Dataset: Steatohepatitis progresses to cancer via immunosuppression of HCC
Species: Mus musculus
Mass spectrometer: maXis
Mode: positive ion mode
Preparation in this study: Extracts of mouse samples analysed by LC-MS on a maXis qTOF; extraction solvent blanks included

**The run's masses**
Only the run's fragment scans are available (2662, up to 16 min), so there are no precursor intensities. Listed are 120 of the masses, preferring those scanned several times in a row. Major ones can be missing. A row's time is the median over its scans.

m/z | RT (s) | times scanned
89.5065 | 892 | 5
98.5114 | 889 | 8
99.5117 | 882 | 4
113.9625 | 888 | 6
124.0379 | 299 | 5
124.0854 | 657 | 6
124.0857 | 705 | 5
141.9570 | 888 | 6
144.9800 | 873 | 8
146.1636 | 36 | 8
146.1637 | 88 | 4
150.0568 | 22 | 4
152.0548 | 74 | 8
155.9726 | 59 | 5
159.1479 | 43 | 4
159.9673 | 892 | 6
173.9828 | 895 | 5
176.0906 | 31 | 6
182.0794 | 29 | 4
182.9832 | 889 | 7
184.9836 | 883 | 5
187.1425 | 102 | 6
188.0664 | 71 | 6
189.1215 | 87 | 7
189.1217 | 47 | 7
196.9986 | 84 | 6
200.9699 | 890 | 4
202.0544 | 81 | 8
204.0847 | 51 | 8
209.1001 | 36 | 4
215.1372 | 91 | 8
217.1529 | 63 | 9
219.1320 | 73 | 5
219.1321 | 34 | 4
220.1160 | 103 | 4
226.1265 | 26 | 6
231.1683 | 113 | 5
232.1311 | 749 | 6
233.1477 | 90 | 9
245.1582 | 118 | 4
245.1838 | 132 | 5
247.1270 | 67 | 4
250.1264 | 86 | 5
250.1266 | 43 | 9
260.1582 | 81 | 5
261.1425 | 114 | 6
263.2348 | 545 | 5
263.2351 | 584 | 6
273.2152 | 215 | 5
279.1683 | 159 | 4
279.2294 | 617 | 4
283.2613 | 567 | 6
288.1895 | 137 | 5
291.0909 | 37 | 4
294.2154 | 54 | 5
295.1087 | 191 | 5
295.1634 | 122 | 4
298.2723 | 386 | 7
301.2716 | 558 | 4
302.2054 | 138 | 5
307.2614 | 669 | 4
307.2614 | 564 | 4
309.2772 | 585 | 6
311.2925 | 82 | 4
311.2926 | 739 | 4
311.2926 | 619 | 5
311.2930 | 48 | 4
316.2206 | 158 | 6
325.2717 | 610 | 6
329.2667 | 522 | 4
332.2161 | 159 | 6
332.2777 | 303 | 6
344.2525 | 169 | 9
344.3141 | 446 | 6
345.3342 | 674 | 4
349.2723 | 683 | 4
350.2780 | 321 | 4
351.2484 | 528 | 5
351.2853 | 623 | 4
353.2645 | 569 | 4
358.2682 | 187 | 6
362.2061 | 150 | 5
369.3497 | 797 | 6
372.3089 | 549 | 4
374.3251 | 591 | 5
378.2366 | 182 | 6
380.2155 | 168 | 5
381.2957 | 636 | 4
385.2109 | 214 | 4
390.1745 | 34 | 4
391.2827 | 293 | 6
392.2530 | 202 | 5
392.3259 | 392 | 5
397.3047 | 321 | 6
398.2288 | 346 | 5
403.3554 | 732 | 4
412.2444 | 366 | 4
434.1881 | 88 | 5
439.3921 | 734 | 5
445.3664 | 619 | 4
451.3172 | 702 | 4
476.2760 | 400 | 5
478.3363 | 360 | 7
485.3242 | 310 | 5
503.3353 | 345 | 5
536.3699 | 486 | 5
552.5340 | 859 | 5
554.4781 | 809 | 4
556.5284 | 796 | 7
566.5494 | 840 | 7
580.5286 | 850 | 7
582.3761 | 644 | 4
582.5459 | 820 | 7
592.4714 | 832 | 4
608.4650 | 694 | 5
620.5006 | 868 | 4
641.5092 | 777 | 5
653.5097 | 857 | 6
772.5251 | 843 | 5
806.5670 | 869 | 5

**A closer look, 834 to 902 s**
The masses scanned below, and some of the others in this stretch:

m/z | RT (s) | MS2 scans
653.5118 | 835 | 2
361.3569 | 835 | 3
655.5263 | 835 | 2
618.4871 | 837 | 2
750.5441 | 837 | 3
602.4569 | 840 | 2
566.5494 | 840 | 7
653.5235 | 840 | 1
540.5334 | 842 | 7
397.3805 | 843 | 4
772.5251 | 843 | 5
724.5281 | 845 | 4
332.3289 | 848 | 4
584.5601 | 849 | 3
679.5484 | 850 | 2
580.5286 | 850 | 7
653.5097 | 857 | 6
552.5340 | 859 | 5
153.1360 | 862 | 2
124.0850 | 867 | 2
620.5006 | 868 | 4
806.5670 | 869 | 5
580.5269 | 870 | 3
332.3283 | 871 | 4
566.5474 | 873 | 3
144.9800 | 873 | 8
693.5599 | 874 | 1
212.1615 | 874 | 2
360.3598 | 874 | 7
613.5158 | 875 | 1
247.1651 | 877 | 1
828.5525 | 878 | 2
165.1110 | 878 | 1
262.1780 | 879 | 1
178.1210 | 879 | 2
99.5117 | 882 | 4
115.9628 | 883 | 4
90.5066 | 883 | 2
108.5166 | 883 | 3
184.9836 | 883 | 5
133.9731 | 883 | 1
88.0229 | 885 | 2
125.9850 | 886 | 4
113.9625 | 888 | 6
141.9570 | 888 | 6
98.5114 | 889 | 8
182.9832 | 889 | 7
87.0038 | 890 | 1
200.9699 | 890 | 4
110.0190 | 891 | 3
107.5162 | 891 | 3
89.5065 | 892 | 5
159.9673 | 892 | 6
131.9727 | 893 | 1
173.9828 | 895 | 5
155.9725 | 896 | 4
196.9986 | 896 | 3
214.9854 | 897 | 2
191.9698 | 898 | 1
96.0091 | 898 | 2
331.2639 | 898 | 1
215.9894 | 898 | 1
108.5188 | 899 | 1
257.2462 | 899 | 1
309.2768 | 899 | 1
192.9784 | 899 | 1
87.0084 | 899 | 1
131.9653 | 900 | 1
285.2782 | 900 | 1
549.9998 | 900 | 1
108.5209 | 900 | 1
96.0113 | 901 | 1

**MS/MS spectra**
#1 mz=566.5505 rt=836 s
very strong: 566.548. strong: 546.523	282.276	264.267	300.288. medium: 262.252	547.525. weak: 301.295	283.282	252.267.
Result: [M+H]+ of Cer 36:1;O2, C36H71NO3 (rule-based lipid annotation). Only the total of carbons and double bonds is known.
Peak formulas, by exact mass:
m/z 252.267 C17H34N+
m/z 262.252 C18H32N+
m/z 264.267 C18H34N+
m/z 282.276 C18H36NO+
m/z 300.288 C18H38NO2+
m/z 566.548 C36H72NO3+ (precursor)

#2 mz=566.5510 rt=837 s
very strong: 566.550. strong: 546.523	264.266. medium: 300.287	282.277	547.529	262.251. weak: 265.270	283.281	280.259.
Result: [M+H]+ of Cer 36:1;O2, C36H71NO3 (rule-based lipid annotation).
Peak formulas, by exact mass:
m/z 262.251 C18H32N+
m/z 264.266 C18H34N+
m/z 280.259 C18H34NO+
m/z 282.277 C18H36NO+
m/z 300.287 C18H38NO2+
m/z 566.550 C36H72NO3+ (precursor)

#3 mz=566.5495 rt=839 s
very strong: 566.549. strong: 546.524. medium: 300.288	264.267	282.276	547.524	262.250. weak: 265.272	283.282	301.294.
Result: ceramide; Cer 36:1;O2; C36H71NO3; [M+H]+. Sum composition; the individual chains are not resolved.
Peak formulas, by exact mass:
m/z 262.250 C18H32N+
m/z 264.267 C18H34N+
m/z 282.276 C18H36NO+
m/z 300.288 C18H38NO2+
m/z 566.549 C36H72NO3+ (precursor)

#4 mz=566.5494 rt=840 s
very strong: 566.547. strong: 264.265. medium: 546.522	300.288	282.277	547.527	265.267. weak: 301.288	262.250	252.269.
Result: The fragments point to ceramide: Cer 18:1;O2/18:0, C36H71NO3, [M+H]+.
Peak formulas, by exact mass:
m/z 252.269 C17H34N+
m/z 262.250 C18H32N+
m/z 264.265 C18H34N+
m/z 282.277 C18H36NO+
m/z 300.288 C18H38NO2+
m/z 301.288 C22H37+
m/z 566.547 C36H72NO3+ (precursor)

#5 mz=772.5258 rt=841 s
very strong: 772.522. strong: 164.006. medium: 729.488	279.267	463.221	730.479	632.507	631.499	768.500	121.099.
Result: A weak lead: PE O-38:6, C43H76NO7P, [M+Na]+. A better scan would help confirm this.
Peak formulas, by exact mass:
m/z 164.006 C2H8NNaO4P+
m/z 279.267 C19H35O+
m/z 730.479 C40H70NNaO7P+ loss of C3H6
m/z 772.522 C43H76NNaO7P+ (precursor)

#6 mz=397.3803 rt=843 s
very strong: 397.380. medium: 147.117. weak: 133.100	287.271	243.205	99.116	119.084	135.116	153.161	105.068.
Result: Tentative composition C29H49+.
Peak formulas, by exact mass:
m/z 99.116 C7H15+
m/z 105.068 C8H9+
m/z 119.084 C9H11+
m/z 133.100 C10H13+
m/z 135.116 C10H15+
m/z 147.117 C11H15+
m/z 153.161 C11H21+
m/z 287.271 C21H35+ loss of C8H14
m/z 397.380 C29H49+ (precursor)
Ranked candidates for C29H48 [M+H]+:
CC1CCC2(C)C(=CCC3C2CCC2(C)C(C(C)C=CC(C)C(C)C)CCC32)C1 (0.08)
CCC(C=CC(C)C1CCC2C3CCC4=CCCCC4(C)C3CCC12C)C(C)C (0.05)
CCC(CCC(C)C1CCC2C3CC=C4C=CCCC4(C)C3CCC12C)C(C)C (0.04)
other (0.83)

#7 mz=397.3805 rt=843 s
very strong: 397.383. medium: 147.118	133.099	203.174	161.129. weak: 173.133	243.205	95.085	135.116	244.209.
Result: Tentative composition C29H49+.

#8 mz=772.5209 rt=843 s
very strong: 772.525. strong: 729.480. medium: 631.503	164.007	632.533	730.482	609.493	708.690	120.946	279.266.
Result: A weak lead: PE O-38:6, C43H76NO7P, [M+Na]+.
Peak formulas, by exact mass:
m/z 164.007 C2H8NNaO4P+
m/z 632.533 C41H71NNaO2+ loss of C2H5O5P
m/z 729.480 C41H71NaO7P+ loss of C2H5N
m/z 772.525 C43H76NNaO7P+ (precursor)

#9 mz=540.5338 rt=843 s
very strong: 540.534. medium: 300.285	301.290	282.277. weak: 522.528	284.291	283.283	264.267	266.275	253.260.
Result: Tentative composition C34H70NO3+.
Peak formulas, by exact mass:
m/z 264.267 C18H34N+
m/z 282.277 C18H36NO+
m/z 284.291 C18H38NO+
m/z 300.285 C18H38NO2+
m/z 540.534 C34H70NO3+ (precursor)

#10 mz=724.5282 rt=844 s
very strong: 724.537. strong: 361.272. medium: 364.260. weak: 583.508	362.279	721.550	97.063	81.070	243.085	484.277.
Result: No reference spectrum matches. Formula: undetermined. Neutral losses: C2H8NO4P to 583.508. Low-mass fragments fit 81.070 C6H9+.

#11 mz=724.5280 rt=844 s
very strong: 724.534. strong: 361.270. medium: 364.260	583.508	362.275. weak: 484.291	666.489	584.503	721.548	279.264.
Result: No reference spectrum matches. Formula: undetermined. Neutral losses: C2H8NO4P to 583.508.

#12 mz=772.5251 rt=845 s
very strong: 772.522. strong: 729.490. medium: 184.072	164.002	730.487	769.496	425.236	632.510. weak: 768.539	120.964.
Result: Tentative composition C43H76NNaO7P+. A better scan would help confirm this.

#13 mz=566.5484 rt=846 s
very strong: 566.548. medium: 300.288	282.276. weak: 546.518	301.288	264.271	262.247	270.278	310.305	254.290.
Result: Ion C36H72NO3+, likely [M+H]+ of C36H71NO3; structure open.
Peak formulas, by exact mass:
m/z 270.278 C17H36NO+
m/z 282.276 C18H36NO+
m/z 300.288 C18H38NO2+
m/z 301.288 C22H37+
m/z 310.305 C20H40NO+
m/z 566.548 C36H72NO3+ (precursor)
Ranked candidates for C36H71NO3 [M+H]+:
CCCCCCCCCCCCCCCCCC(=O)NCCCCCCCCCCCCCCCCCC(=O)O (0.14)
other (0.86)

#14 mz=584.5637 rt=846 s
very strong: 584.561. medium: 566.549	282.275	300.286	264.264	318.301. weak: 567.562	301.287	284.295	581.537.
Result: Tentative composition C36H74NO4+.
Peak formulas, by exact mass:
m/z 264.264 C18H34N+
m/z 282.275 C18H36NO+
m/z 284.295 C18H38NO+
m/z 300.286 C18H38NO2+
m/z 318.301 C18H40NO3+
m/z 566.549 C36H72NO3+ loss of H2O
m/z 584.561 C36H74NO4+ (precursor)

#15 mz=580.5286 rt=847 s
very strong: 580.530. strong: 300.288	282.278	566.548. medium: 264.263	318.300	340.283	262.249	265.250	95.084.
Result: Ion C36H70NO4+, likely [M+H]+ of C36H69NO4; structure open.
Peak formulas, by exact mass:
m/z 95.084 C7H11+
m/z 262.249 C18H32N+
m/z 265.250 C18H33O+
m/z 282.278 C18H36NO+
m/z 300.288 C18H38NO2+
m/z 318.300 C18H40NO3+
m/z 340.283 C20H38NO3+
m/z 580.530 C36H70NO4+ (precursor)

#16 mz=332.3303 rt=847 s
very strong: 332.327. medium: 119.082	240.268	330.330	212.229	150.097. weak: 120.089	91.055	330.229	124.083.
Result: Tentative composition C23H42N+.

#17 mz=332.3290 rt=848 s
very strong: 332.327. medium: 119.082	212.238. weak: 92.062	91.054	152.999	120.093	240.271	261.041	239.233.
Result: Tentative composition C23H42N+. This spectrum alone may not be enough to confirm it.

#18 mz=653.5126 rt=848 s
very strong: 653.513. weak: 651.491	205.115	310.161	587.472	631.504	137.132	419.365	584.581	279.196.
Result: Tentative composition C40H70NaO5+. This ion alone may not settle the call.

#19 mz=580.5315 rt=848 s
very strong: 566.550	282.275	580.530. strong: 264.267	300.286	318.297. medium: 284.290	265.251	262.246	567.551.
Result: Ion formula C36H70NO4+; adduct and structure open.
Peak formulas, by exact mass:
m/z 264.267 C18H34N+
m/z 265.251 C18H33O+
m/z 282.275 C18H36NO+
m/z 284.290 C18H38NO+
m/z 300.286 C18H38NO2+
m/z 318.297 C18H40NO3+
m/z 580.530 C36H70NO4+ (precursor)

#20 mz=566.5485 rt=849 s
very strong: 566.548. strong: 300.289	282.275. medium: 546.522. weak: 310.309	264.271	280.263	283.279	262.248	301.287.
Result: Ion formula C36H72NO3+; adduct and structure open.
Peak formulas, by exact mass:
m/z 262.248 C18H32N+
m/z 280.263 C18H34NO+
m/z 282.275 C18H36NO+
m/z 300.289 C18H38NO2+
m/z 301.287 C22H37+
m/z 310.309 C20H40NO+
m/z 566.548 C36H72NO3+ (precursor)

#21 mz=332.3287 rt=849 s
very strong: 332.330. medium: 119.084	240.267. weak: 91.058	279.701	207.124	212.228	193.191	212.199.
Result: Tentative composition C23H42N+.
Peak formulas, by exact mass:
m/z 119.084 C9H11+
m/z 240.267 C16H34N+ loss of C7H8
m/z 332.330 C23H42N+ (precursor)

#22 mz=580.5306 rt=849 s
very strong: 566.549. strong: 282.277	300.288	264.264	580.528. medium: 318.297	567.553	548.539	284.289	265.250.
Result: Ion formula C36H70NO4+; adduct and structure open.
Peak formulas, by exact mass:
m/z 264.264 C18H34N+
m/z 265.250 C18H33O+
m/z 282.277 C18H36NO+
m/z 300.288 C18H38NO2+
m/z 318.297 C18H40NO3+
m/z 580.528 C36H70NO4+ (precursor)

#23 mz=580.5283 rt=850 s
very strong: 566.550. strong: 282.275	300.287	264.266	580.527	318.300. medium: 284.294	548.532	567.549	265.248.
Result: Ion formula C36H70NO4+; adduct and structure open.
Peak formulas, by exact mass:
m/z 264.266 C18H34N+
m/z 265.248 C18H33O+
m/z 282.275 C18H36NO+
m/z 284.294 C18H38NO+
m/z 300.287 C18H38NO2+
m/z 318.300 C18H40NO3+
m/z 580.527 C36H70NO4+ (precursor)

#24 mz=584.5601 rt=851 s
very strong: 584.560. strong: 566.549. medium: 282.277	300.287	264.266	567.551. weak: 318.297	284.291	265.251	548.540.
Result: [M+H]+ of C36H73NO4. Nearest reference: Cer 36:0;O3; the fit is partial. Only the total of carbons and double bonds is known.
Peak formulas, by exact mass:
m/z 264.266 C18H34N+
m/z 265.251 C18H33O+
m/z 282.277 C18H36NO+
m/z 284.291 C18H38NO+
m/z 300.287 C18H38NO2+
m/z 318.297 C18H40NO3+
m/z 548.540 C36H70NO2+ loss of 2 H2O
m/z 566.549 C36H72NO3+ loss of H2O
m/z 584.560 C36H74NO4+ (precursor)

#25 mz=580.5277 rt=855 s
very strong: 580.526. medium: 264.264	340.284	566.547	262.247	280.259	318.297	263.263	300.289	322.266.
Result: Tentative composition C36H70NO4+.

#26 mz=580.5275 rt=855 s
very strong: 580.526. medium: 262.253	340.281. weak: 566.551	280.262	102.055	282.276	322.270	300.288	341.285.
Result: Tentative composition C36H70NO4+.
Peak formulas, by exact mass:
m/z 102.055 C4H8NO2+
m/z 262.253 C18H32N+
m/z 280.262 C18H34NO+
m/z 282.276 C18H36NO+
m/z 300.288 C18H38NO2+
m/z 322.270 C20H36NO2+
m/z 340.281 C20H38NO3+
m/z 580.526 C36H70NO4+ (precursor)

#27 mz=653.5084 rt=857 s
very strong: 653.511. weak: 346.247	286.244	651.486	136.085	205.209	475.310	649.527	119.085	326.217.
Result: Tentative composition C40H70NaO5+. This ion alone may not settle the call.

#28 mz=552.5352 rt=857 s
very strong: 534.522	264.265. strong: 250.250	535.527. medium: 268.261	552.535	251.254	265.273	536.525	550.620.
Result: Ion C35H70NO3+, likely [M+H]+ of C35H69NO3; structure open.
Peak formulas, by exact mass:
m/z 250.250 C17H32N+
m/z 264.265 C18H34N+
m/z 268.261 C17H34NO+
m/z 534.522 C35H68NO2+ loss of H2O
m/z 552.535 C35H70NO3+ (precursor)

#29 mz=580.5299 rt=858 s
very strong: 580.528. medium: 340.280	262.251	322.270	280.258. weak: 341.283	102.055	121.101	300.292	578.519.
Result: Ion C36H70NO4+, likely [M+H]+ of C36H69NO4; structure open. A better scan would help confirm this.
Peak formulas, by exact mass:
m/z 102.055 C4H8NO2+
m/z 121.101 C9H13+
m/z 262.251 C18H32N+
m/z 280.258 C18H34NO+
m/z 322.270 C20H36NO2+
m/z 340.280 C20H38NO3+
m/z 580.528 C36H70NO4+ (precursor)

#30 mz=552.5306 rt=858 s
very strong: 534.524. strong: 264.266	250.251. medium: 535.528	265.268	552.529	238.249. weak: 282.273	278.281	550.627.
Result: Fragments are those of a ceramide. Mass fits Cer 35:1;O2, C35H69NO3, as [M+H]+. Only the total of carbons and double bonds is known.
Peak formulas, by exact mass:
m/z 238.249 C16H32N+
m/z 250.251 C17H32N+
m/z 264.266 C18H34N+
m/z 278.281 C19H36N+
m/z 534.524 C35H68NO2+ loss of H2O
m/z 552.529 C35H70NO3+ (precursor)

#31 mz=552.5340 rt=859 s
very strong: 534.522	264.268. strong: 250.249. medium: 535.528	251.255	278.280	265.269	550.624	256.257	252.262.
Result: Level 3: Cer 35:1;O2 | C35H69NO3 | [M+H]+.
Peak formulas, by exact mass:
m/z 250.249 C17H32N+
m/z 264.268 C18H34N+
m/z 278.280 C19H36N+
m/z 534.522 C35H68NO2+ loss of H2O

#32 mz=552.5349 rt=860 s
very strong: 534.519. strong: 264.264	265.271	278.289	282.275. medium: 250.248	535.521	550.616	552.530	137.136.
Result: Level 3: Cer 35:1;O2 | C35H69NO3 | [M+H]+.
Peak formulas, by exact mass:
m/z 250.248 C17H32N+
m/z 264.264 C18H34N+
m/z 282.275 C18H36NO+
m/z 534.519 C35H68NO2+ loss of H2O
m/z 552.530 C35H70NO3+ (precursor)

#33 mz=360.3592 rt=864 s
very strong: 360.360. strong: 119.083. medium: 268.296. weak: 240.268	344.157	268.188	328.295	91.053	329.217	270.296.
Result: Ion formula C25H46N+; adduct and structure open.
Peak formulas, by exact mass:
m/z 91.053 C7H7+
m/z 119.083 C9H11+
m/z 240.268 C16H34N+ loss of C9H12
m/z 268.296 C18H38N+ loss of C7H8
m/z 360.360 C25H46N+ (precursor)

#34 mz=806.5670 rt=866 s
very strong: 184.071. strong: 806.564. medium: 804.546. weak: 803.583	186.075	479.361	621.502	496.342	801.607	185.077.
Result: phosphatidylcholine; PC 38:6; C46H80NO8P; [M+H]+. Sum composition; the individual chains are not resolved.
Peak formulas, by exact mass:
m/z 184.071 C5H15NO4P+
m/z 479.361 C29H52O3P+
m/z 806.564 C46H81NO8P+ (precursor)

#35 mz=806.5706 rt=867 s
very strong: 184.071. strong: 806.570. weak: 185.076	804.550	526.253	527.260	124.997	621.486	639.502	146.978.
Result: Ion C46H81NO8P+, likely [M+H]+ of C46H80NO8P; structure open.
Peak formulas, by exact mass:
m/z 184.071 C5H15NO4P+
m/z 526.253 C26H41NO8P+
m/z 806.570 C46H81NO8P+ (precursor)

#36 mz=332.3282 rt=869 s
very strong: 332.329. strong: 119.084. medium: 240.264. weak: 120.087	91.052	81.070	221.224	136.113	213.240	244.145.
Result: Ion formula C23H42N+; adduct and structure open. Likely class: Benzene and substituted derivatives.
Peak formulas, by exact mass:
m/z 81.070 C6H9+
m/z 91.052 C7H7+
m/z 119.084 C9H11+
m/z 221.224 C16H29+ loss of C7H13N
m/z 240.264 C16H34N+ loss of C7H8
m/z 332.329 C23H42N+ (precursor)

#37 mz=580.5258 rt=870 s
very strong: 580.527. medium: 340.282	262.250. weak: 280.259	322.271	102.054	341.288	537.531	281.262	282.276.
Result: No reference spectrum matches. Formula candidates: C36H70NO4+ 0.79. If C36H70NO4+: assigned ions: 340.282 C20H38NO3+, 322.271 C20H36NO2+, 282.276 C18H36NO+, 280.259 C18H34NO+, 262.250 C18H32N+.

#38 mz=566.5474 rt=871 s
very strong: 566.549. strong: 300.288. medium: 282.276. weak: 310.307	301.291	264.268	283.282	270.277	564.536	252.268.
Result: Ion formula C36H72NO3+; adduct and structure open.
Peak formulas, by exact mass:
m/z 252.268 C17H34N+
m/z 264.268 C18H34N+
m/z 270.277 C17H36NO+
m/z 282.276 C18H36NO+
m/z 300.288 C18H38NO2+
m/z 310.307 C20H40NO+
m/z 566.549 C36H72NO3+ (precursor)

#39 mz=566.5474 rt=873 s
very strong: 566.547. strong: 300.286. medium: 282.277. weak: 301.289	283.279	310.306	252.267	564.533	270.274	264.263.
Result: Ion formula C36H72NO3+; adduct and structure open.
Peak formulas, by exact mass:
m/z 252.267 C17H34N+
m/z 282.277 C18H36NO+
m/z 300.286 C18H38NO2+
m/z 310.306 C20H40NO+
m/z 566.547 C36H72NO3+ (precursor)

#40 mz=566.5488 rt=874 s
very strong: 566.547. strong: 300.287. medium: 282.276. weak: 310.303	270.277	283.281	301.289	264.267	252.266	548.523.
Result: Ion formula C36H72NO3+; adduct and structure open.
Peak formulas, by exact mass:
m/z 252.266 C17H34N+
m/z 264.267 C18H34N+
m/z 270.277 C17H36NO+
m/z 282.276 C18H36NO+
m/z 300.287 C18H38NO2+
m/z 566.547 C36H72NO3+ (precursor)

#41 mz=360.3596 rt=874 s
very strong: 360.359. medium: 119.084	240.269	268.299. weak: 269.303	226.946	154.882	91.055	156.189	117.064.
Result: Ion formula C25H46N+; adduct and structure open.
Peak formulas, by exact mass:
m/z 91.055 C7H7+
m/z 119.084 C9H11+
m/z 240.269 C16H34N+ loss of C9H12
m/z 268.299 C18H38N+ loss of C7H8
m/z 360.359 C25H46N+ (precursor)

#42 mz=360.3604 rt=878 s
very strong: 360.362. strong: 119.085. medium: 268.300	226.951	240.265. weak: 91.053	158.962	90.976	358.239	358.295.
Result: Ion formula C25H46N+; adduct and structure open.
Peak formulas, by exact mass:
m/z 91.053 C7H7+
m/z 119.085 C9H11+
m/z 240.265 C16H34N+ loss of C9H12
m/z 268.300 C18H38N+ loss of C7H8
m/z 360.362 C25H46N+ (precursor)

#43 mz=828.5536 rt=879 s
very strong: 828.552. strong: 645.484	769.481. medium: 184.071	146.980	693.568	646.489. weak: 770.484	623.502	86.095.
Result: Ion formula C46H80NNaO8P+; adduct and structure open.
Peak formulas, by exact mass:
m/z 86.095 C5H12N+
m/z 146.980 C2H5NaO4P+
m/z 828.552 C46H80NNaO8P+ (precursor)

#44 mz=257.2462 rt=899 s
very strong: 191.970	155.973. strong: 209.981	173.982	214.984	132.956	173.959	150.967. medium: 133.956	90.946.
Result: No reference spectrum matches. Formula: undetermined.

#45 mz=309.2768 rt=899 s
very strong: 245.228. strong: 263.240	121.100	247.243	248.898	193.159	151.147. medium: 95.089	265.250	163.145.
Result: Ion formula C20H37O2+; adduct and structure open.

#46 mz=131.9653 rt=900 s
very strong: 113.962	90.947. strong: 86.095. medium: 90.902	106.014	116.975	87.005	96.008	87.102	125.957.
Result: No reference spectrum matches. Formula: undetermined.

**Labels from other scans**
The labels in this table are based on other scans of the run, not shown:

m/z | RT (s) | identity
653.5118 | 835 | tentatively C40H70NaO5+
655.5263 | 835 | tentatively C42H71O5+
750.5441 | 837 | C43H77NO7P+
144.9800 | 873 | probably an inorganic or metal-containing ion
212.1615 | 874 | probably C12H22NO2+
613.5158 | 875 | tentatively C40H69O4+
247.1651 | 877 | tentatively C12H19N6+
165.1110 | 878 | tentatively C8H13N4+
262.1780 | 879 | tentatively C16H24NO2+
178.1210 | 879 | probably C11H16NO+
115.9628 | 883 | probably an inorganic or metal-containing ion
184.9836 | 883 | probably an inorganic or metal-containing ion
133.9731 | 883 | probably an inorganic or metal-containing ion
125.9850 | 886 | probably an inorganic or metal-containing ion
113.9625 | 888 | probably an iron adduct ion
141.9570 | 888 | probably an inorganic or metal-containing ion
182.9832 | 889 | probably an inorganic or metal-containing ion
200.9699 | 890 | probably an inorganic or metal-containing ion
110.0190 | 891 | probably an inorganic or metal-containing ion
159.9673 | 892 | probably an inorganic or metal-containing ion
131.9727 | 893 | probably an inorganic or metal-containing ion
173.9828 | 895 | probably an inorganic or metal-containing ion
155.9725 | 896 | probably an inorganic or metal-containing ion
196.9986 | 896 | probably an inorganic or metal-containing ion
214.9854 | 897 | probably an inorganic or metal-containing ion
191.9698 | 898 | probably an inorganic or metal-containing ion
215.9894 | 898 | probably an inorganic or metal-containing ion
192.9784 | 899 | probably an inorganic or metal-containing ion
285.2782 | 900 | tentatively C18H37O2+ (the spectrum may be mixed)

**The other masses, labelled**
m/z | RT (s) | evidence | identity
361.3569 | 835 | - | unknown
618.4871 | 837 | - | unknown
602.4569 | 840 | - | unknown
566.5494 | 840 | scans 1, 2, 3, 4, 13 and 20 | Cer 36:1;O2, C36H71NO3 [M+H]+
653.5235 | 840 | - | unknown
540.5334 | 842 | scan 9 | tentatively C34H70NO3+
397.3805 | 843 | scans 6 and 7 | tentatively C29H49+
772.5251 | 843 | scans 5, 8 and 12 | tentatively PE O-38:6, C43H76NO7P [M+Na]+
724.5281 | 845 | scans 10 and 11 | unknown
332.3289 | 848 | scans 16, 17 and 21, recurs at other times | tentatively C23H42N+ (perhaps background, or a peak's tail)
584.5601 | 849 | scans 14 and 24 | tentatively Cer 36:0;O3 or an isomer, C36H73NO4 [M+H]+
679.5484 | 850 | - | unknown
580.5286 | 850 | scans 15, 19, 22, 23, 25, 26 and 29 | probably C36H69NO4 [M+H]+
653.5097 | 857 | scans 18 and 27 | tentatively C40H70NaO5+
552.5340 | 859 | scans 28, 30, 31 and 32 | Cer 35:1;O2, C35H69NO3 [M+H]+
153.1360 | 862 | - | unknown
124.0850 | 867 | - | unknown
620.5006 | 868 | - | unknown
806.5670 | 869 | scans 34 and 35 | PC 38:6, C46H80NO8P [M+H]+
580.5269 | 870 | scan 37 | unknown
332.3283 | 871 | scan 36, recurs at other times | C23H42N+ (perhaps background, or a peak's tail)
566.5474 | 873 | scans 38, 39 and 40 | C36H72NO3+
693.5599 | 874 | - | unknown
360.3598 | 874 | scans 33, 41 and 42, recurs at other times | C25H46N+ (perhaps background, or a peak's tail)
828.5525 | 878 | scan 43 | C46H80NNaO8P+
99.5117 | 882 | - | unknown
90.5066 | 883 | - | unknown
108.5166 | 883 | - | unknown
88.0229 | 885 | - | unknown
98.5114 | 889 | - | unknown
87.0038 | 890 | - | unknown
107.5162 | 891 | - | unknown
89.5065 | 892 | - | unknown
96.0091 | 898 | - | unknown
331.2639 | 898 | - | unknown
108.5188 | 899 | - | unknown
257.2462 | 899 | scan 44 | unknown
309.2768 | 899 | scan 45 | probably C20H37O2+
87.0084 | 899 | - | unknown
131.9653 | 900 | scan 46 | unknown
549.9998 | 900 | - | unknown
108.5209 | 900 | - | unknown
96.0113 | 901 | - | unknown